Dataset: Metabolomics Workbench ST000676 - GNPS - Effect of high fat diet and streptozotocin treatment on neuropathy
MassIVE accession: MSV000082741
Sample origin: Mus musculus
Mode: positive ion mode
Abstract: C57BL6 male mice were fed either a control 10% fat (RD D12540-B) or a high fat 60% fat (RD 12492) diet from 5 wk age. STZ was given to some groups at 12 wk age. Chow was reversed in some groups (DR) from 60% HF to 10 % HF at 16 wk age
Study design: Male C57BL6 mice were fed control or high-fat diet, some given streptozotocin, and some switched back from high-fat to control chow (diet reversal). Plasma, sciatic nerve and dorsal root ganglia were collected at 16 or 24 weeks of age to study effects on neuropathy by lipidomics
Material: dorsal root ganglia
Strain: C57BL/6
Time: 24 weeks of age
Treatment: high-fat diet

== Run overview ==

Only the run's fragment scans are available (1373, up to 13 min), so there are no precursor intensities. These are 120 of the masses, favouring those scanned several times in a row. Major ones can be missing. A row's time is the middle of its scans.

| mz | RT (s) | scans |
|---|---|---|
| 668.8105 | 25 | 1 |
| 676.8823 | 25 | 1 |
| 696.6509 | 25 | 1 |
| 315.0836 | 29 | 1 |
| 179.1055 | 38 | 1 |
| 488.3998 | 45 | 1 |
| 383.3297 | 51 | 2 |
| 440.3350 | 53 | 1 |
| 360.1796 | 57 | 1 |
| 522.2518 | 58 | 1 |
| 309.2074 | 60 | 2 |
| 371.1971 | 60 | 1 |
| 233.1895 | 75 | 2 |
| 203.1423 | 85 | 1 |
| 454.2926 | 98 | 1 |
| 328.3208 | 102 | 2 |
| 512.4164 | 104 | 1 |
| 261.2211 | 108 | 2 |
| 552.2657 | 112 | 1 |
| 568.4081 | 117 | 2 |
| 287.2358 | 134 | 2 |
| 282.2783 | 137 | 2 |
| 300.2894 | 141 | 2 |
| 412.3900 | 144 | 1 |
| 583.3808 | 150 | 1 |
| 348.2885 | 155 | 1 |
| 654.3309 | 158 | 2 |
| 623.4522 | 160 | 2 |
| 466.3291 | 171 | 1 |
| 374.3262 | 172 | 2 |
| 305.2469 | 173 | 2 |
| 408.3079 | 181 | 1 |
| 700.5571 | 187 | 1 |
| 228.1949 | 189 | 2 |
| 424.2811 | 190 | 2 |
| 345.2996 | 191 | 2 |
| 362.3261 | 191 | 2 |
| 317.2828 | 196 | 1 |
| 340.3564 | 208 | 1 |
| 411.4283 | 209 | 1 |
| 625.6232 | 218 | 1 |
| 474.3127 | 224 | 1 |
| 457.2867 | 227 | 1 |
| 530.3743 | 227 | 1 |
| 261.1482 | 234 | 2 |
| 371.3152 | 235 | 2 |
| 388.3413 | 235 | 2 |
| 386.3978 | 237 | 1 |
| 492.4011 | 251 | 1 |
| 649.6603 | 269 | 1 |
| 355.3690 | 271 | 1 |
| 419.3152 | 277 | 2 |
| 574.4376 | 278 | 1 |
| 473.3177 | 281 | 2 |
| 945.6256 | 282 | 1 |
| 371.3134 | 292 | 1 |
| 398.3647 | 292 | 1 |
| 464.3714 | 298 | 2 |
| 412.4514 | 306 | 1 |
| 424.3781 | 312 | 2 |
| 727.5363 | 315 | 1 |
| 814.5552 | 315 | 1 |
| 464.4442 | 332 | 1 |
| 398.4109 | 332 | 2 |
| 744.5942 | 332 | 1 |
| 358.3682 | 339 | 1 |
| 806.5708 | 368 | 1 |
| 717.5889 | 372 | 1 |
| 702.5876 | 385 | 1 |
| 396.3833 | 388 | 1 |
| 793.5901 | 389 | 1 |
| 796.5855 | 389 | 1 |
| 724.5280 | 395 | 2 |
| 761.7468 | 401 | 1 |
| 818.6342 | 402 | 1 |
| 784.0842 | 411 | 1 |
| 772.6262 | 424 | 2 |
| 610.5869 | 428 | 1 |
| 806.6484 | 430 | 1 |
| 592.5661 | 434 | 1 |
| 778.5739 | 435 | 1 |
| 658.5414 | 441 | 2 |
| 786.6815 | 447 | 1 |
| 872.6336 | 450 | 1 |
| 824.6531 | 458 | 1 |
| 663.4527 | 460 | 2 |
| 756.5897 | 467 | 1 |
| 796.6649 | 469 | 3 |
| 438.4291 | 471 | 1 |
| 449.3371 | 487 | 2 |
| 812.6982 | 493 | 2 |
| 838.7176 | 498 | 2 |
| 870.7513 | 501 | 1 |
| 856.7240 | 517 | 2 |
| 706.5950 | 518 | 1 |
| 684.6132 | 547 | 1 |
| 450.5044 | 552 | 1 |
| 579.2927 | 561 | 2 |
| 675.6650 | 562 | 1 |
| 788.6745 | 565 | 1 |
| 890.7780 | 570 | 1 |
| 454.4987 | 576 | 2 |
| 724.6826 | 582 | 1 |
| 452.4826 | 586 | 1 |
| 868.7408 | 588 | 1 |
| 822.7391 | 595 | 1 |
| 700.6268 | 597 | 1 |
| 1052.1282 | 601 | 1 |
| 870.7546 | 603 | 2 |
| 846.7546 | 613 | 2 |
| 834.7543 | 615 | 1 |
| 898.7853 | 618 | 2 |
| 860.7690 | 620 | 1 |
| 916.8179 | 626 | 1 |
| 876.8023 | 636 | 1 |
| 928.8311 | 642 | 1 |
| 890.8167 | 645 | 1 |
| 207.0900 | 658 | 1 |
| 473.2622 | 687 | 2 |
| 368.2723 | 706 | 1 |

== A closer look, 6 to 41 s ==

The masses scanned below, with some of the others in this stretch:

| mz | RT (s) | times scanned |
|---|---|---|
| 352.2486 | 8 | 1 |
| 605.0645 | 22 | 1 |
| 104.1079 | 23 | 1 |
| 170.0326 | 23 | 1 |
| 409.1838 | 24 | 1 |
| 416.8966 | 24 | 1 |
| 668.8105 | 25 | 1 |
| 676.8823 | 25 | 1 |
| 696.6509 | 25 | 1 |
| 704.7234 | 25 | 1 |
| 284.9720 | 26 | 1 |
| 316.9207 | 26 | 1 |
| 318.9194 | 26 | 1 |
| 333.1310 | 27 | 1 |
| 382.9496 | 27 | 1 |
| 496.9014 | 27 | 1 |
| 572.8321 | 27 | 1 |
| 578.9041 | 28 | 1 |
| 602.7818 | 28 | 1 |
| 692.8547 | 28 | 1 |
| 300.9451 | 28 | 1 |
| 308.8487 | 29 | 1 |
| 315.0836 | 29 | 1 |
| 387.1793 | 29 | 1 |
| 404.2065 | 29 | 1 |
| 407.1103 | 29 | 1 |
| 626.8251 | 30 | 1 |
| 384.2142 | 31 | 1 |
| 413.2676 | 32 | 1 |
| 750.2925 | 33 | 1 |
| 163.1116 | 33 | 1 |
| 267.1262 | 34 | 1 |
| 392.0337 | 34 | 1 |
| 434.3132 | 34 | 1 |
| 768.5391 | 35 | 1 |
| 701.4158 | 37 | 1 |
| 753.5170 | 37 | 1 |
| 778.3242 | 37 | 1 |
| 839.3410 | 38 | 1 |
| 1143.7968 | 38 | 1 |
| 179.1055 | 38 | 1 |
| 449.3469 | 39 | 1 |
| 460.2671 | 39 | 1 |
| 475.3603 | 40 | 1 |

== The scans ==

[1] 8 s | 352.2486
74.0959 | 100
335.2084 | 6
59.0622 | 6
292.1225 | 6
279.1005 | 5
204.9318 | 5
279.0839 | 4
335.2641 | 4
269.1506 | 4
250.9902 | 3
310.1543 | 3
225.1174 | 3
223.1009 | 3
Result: The ion is C20H34NO4+. This scan alone may not settle the call.
Peaks:
74.0959 = C4H12N+

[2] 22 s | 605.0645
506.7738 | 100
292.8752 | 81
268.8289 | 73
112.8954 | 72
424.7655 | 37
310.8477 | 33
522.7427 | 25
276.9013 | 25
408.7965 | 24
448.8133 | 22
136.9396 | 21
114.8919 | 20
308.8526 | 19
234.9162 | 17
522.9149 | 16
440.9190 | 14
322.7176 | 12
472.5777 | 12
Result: Reads as inorganic or metal-containing ion.

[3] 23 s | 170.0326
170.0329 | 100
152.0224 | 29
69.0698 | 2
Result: [M+K]+ of C4H9N3O2, probably Creatine, CN(CC(=O)O)C(=N)N. Another ion of the same compound would help confirm this.
Peaks:
152.0224 = C4H7KN3O+ loss of H2O
170.0329 = precursor

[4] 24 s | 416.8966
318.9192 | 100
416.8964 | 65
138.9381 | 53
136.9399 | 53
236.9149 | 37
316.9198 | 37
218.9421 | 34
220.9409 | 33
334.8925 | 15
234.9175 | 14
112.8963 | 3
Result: Reads as inorganic or metal-containing ion.

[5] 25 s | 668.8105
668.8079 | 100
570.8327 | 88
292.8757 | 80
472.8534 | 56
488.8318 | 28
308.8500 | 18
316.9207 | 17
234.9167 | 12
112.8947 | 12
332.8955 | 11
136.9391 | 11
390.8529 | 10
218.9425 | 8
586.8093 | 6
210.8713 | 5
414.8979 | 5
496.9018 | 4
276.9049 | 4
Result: Reads as inorganic or metal-containing ion.

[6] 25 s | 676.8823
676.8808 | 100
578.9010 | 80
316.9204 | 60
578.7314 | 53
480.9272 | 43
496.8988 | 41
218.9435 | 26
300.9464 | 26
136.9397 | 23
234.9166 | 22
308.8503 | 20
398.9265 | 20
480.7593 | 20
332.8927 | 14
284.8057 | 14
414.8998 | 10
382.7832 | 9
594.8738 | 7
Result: Reads as inorganic or metal-containing ion.

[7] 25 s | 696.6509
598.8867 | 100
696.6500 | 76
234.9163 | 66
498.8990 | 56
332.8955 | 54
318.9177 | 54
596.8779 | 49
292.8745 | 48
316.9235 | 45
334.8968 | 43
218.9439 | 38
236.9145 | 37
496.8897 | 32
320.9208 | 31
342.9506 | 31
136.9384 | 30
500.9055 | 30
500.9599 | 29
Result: Reads as inorganic or metal-containing ion.

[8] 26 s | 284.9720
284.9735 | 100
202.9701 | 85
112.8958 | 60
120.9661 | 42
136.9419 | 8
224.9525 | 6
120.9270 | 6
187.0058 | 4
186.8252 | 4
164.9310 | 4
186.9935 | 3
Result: Reads as inorganic or metal-containing ion.

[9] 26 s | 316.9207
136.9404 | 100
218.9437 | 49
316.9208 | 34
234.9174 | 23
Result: Reads as salt cluster ion (C4H9O8PNaK2+).

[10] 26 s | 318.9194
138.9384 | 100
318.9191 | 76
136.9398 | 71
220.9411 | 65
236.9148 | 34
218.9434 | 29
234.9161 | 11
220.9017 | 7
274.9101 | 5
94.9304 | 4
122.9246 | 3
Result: Reads as inorganic or metal-containing ion.

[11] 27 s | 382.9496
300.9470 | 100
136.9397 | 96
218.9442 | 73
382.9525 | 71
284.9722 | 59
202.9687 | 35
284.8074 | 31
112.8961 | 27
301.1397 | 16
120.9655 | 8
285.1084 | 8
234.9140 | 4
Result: Reads as inorganic or metal-containing ion.

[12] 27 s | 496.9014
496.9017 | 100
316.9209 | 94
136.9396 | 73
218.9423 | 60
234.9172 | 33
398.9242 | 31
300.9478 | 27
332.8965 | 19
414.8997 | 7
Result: Reads as inorganic or metal-containing ion.

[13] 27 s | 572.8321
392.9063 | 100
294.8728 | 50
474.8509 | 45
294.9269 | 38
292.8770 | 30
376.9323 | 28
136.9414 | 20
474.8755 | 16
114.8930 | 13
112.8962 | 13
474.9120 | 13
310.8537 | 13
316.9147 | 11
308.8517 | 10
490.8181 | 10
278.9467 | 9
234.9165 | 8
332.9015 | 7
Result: Reads as inorganic or metal-containing ion.

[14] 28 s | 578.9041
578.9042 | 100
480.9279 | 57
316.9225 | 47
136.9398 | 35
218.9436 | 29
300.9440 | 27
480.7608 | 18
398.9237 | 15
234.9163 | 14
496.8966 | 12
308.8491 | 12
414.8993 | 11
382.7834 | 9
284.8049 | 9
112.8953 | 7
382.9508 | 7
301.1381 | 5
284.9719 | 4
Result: Reads as inorganic or metal-containing ion.

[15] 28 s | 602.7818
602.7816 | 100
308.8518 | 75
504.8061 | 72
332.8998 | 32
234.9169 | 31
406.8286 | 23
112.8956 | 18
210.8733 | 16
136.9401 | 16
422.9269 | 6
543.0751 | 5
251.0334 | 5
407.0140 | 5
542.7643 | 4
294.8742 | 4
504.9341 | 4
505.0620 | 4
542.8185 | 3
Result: Reads as inorganic or metal-containing ion.

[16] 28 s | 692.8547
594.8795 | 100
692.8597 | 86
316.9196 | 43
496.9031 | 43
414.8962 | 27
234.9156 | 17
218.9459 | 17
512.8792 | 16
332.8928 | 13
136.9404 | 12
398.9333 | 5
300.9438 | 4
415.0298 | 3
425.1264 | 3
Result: Reads as inorganic or metal-containing ion.

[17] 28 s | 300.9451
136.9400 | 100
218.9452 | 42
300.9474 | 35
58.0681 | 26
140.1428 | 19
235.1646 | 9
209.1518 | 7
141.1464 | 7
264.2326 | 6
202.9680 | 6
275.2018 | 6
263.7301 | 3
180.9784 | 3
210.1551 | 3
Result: Reads as salt cluster ion (C4H9O8PNa2K+).

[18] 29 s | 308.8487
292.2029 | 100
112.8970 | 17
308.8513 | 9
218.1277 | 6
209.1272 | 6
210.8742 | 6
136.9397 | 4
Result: Reads as inorganic or metal-containing ion. This scan alone may not settle the call.

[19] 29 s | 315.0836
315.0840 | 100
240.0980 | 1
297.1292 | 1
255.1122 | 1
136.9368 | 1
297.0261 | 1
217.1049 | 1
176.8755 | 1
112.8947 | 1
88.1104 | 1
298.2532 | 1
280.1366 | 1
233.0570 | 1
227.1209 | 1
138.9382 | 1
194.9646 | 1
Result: Best ion formula, uncertain: C12H20KO7+. Another ion of the same compound would help confirm this.

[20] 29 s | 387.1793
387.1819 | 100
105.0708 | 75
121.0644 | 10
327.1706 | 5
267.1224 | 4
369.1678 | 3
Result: Ion C22H27O6+, likely [M+H]+ of C22H26O6; structure open.
Peaks:
105.0708 = C8H9+
121.0644 = C8H9O+
267.1224 = C14H19O5+
387.1819 = precursor
Chance of each structure for C22H26O6 [M+H]+:
Cc1ccc(C2OC3COC(c4ccc(C)cc4)OC3C(C(O)CO)O2)cc1, p=51%
Cc1ccc(C2OCC(C3OC(c4ccc(C)cc4)OC3C(O)CO)O2)cc1, p=5%
Cc1ccc(C2OCC(C(O)C(O)C3COC(c4ccc(C)cc4)O3)O2)cc1, p=4%
not listed, p=40%

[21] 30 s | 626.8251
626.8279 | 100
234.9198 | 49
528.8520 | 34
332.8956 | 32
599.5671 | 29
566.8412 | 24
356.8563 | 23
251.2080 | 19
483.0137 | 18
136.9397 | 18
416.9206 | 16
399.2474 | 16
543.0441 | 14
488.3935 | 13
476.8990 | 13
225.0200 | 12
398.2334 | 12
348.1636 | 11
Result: Reads as inorganic or metal-containing ion.

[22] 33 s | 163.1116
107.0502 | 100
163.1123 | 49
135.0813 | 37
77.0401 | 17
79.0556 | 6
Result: The ion is C11H15O+. This scan alone may not settle the call.

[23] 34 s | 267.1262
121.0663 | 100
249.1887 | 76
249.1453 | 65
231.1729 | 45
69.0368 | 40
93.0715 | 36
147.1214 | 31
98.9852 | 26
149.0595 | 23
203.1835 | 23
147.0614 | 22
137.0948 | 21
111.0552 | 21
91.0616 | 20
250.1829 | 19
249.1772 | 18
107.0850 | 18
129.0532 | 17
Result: By mass alone: 111.0552 C5H7N2O+, 107.0850 C8H11+. No confident formula. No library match.

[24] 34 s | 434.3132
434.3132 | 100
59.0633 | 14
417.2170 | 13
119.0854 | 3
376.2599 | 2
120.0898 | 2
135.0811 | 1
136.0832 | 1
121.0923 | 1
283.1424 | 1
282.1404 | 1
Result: By mass alone: 135.0811 C9H11O+, 119.0854 C9H11+. No confident formula. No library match.

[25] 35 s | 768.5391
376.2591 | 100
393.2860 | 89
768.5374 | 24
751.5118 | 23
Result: Best ion formula, uncertain: C42H70N7O6+. Another ion of the same compound would help confirm this.
Peaks:
376.2591 = C21H34N3O3+
393.2860 = C21H37N4O3+
751.5118 = C42H67N6O6+ loss of NH3
768.5374 = precursor

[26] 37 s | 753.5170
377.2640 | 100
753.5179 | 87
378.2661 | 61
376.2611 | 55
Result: The ion at 377.2640 would be the monomer if this is a proton-bound dimer. Candidate ion formulas, none certain: C41H74N2O8P+, score 0.12. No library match.

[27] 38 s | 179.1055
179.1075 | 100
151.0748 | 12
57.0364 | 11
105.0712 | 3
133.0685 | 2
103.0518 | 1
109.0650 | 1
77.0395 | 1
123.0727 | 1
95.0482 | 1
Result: Best ion formula, uncertain: C11H15O2+. This scan alone may not settle the call.

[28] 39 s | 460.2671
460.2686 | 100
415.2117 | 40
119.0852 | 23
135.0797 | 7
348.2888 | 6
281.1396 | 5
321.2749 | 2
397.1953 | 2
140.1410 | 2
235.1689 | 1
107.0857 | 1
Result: Best ion formula, uncertain: C26H38NO6+.
Peaks:
119.0852 = C9H11+
135.0797 = C9H11O+
281.1396 = C15H21O5+
415.2117 = C24H31O6+ loss of C2H7N
460.2686 = precursor

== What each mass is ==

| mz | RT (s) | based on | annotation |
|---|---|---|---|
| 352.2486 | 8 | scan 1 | probably C20H34NO4+ |
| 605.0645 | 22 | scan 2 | probably an inorganic or metal-containing ion |
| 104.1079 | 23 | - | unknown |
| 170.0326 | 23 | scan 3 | likely Creatine, C4H9N3O2 [M+K]+ |
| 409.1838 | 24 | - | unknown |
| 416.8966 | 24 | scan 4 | probably an inorganic or metal-containing ion |
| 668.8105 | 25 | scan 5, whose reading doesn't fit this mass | unknown |
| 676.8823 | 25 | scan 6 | probably an inorganic or metal-containing ion |
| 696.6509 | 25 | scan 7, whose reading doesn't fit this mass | unknown |
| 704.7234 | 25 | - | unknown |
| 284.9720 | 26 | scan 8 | probably an inorganic or metal-containing ion |
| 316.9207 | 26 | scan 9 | probably a salt cluster ion |
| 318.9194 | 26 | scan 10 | probably an inorganic or metal-containing ion |
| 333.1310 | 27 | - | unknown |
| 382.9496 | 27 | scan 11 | probably an inorganic or metal-containing ion |
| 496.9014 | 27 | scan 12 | probably an inorganic or metal-containing ion |
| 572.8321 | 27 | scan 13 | probably an inorganic or metal-containing ion |
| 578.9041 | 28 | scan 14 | probably an inorganic or metal-containing ion |
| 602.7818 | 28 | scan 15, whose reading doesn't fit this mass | unknown |
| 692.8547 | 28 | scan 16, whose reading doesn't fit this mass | unknown |
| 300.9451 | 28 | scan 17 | probably a salt cluster ion |
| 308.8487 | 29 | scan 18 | probably an inorganic or metal-containing ion |
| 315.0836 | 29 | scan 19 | tentatively C12H20KO7+ |
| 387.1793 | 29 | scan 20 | probably C22H26O6 [M+H]+ |
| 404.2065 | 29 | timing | probably [M+NH4]+ of the molecule that gives 387.1793 (C22H26O6) |
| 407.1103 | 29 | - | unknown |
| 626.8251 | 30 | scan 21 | probably an inorganic or metal-containing ion |
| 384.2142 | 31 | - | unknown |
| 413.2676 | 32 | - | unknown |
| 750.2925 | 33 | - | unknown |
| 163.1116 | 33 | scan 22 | probably C11H15O+ |
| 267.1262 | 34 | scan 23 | unknown |
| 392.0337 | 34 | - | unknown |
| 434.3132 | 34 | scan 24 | unknown |
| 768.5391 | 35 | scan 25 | tentatively C42H70N7O6+ |
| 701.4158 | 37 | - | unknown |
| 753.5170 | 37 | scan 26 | unknown |
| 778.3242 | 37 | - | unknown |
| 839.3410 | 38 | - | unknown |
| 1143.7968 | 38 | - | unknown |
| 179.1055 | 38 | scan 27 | tentatively C11H15O2+ |
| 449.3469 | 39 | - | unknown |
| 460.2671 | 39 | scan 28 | tentatively C26H38NO6+ |
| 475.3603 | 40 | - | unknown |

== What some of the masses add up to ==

- At 29 s, 2 masses probably come from one molecule, C22H26O6: 387.1793 [M+H]+ and 404.2065 [M+NH4]+.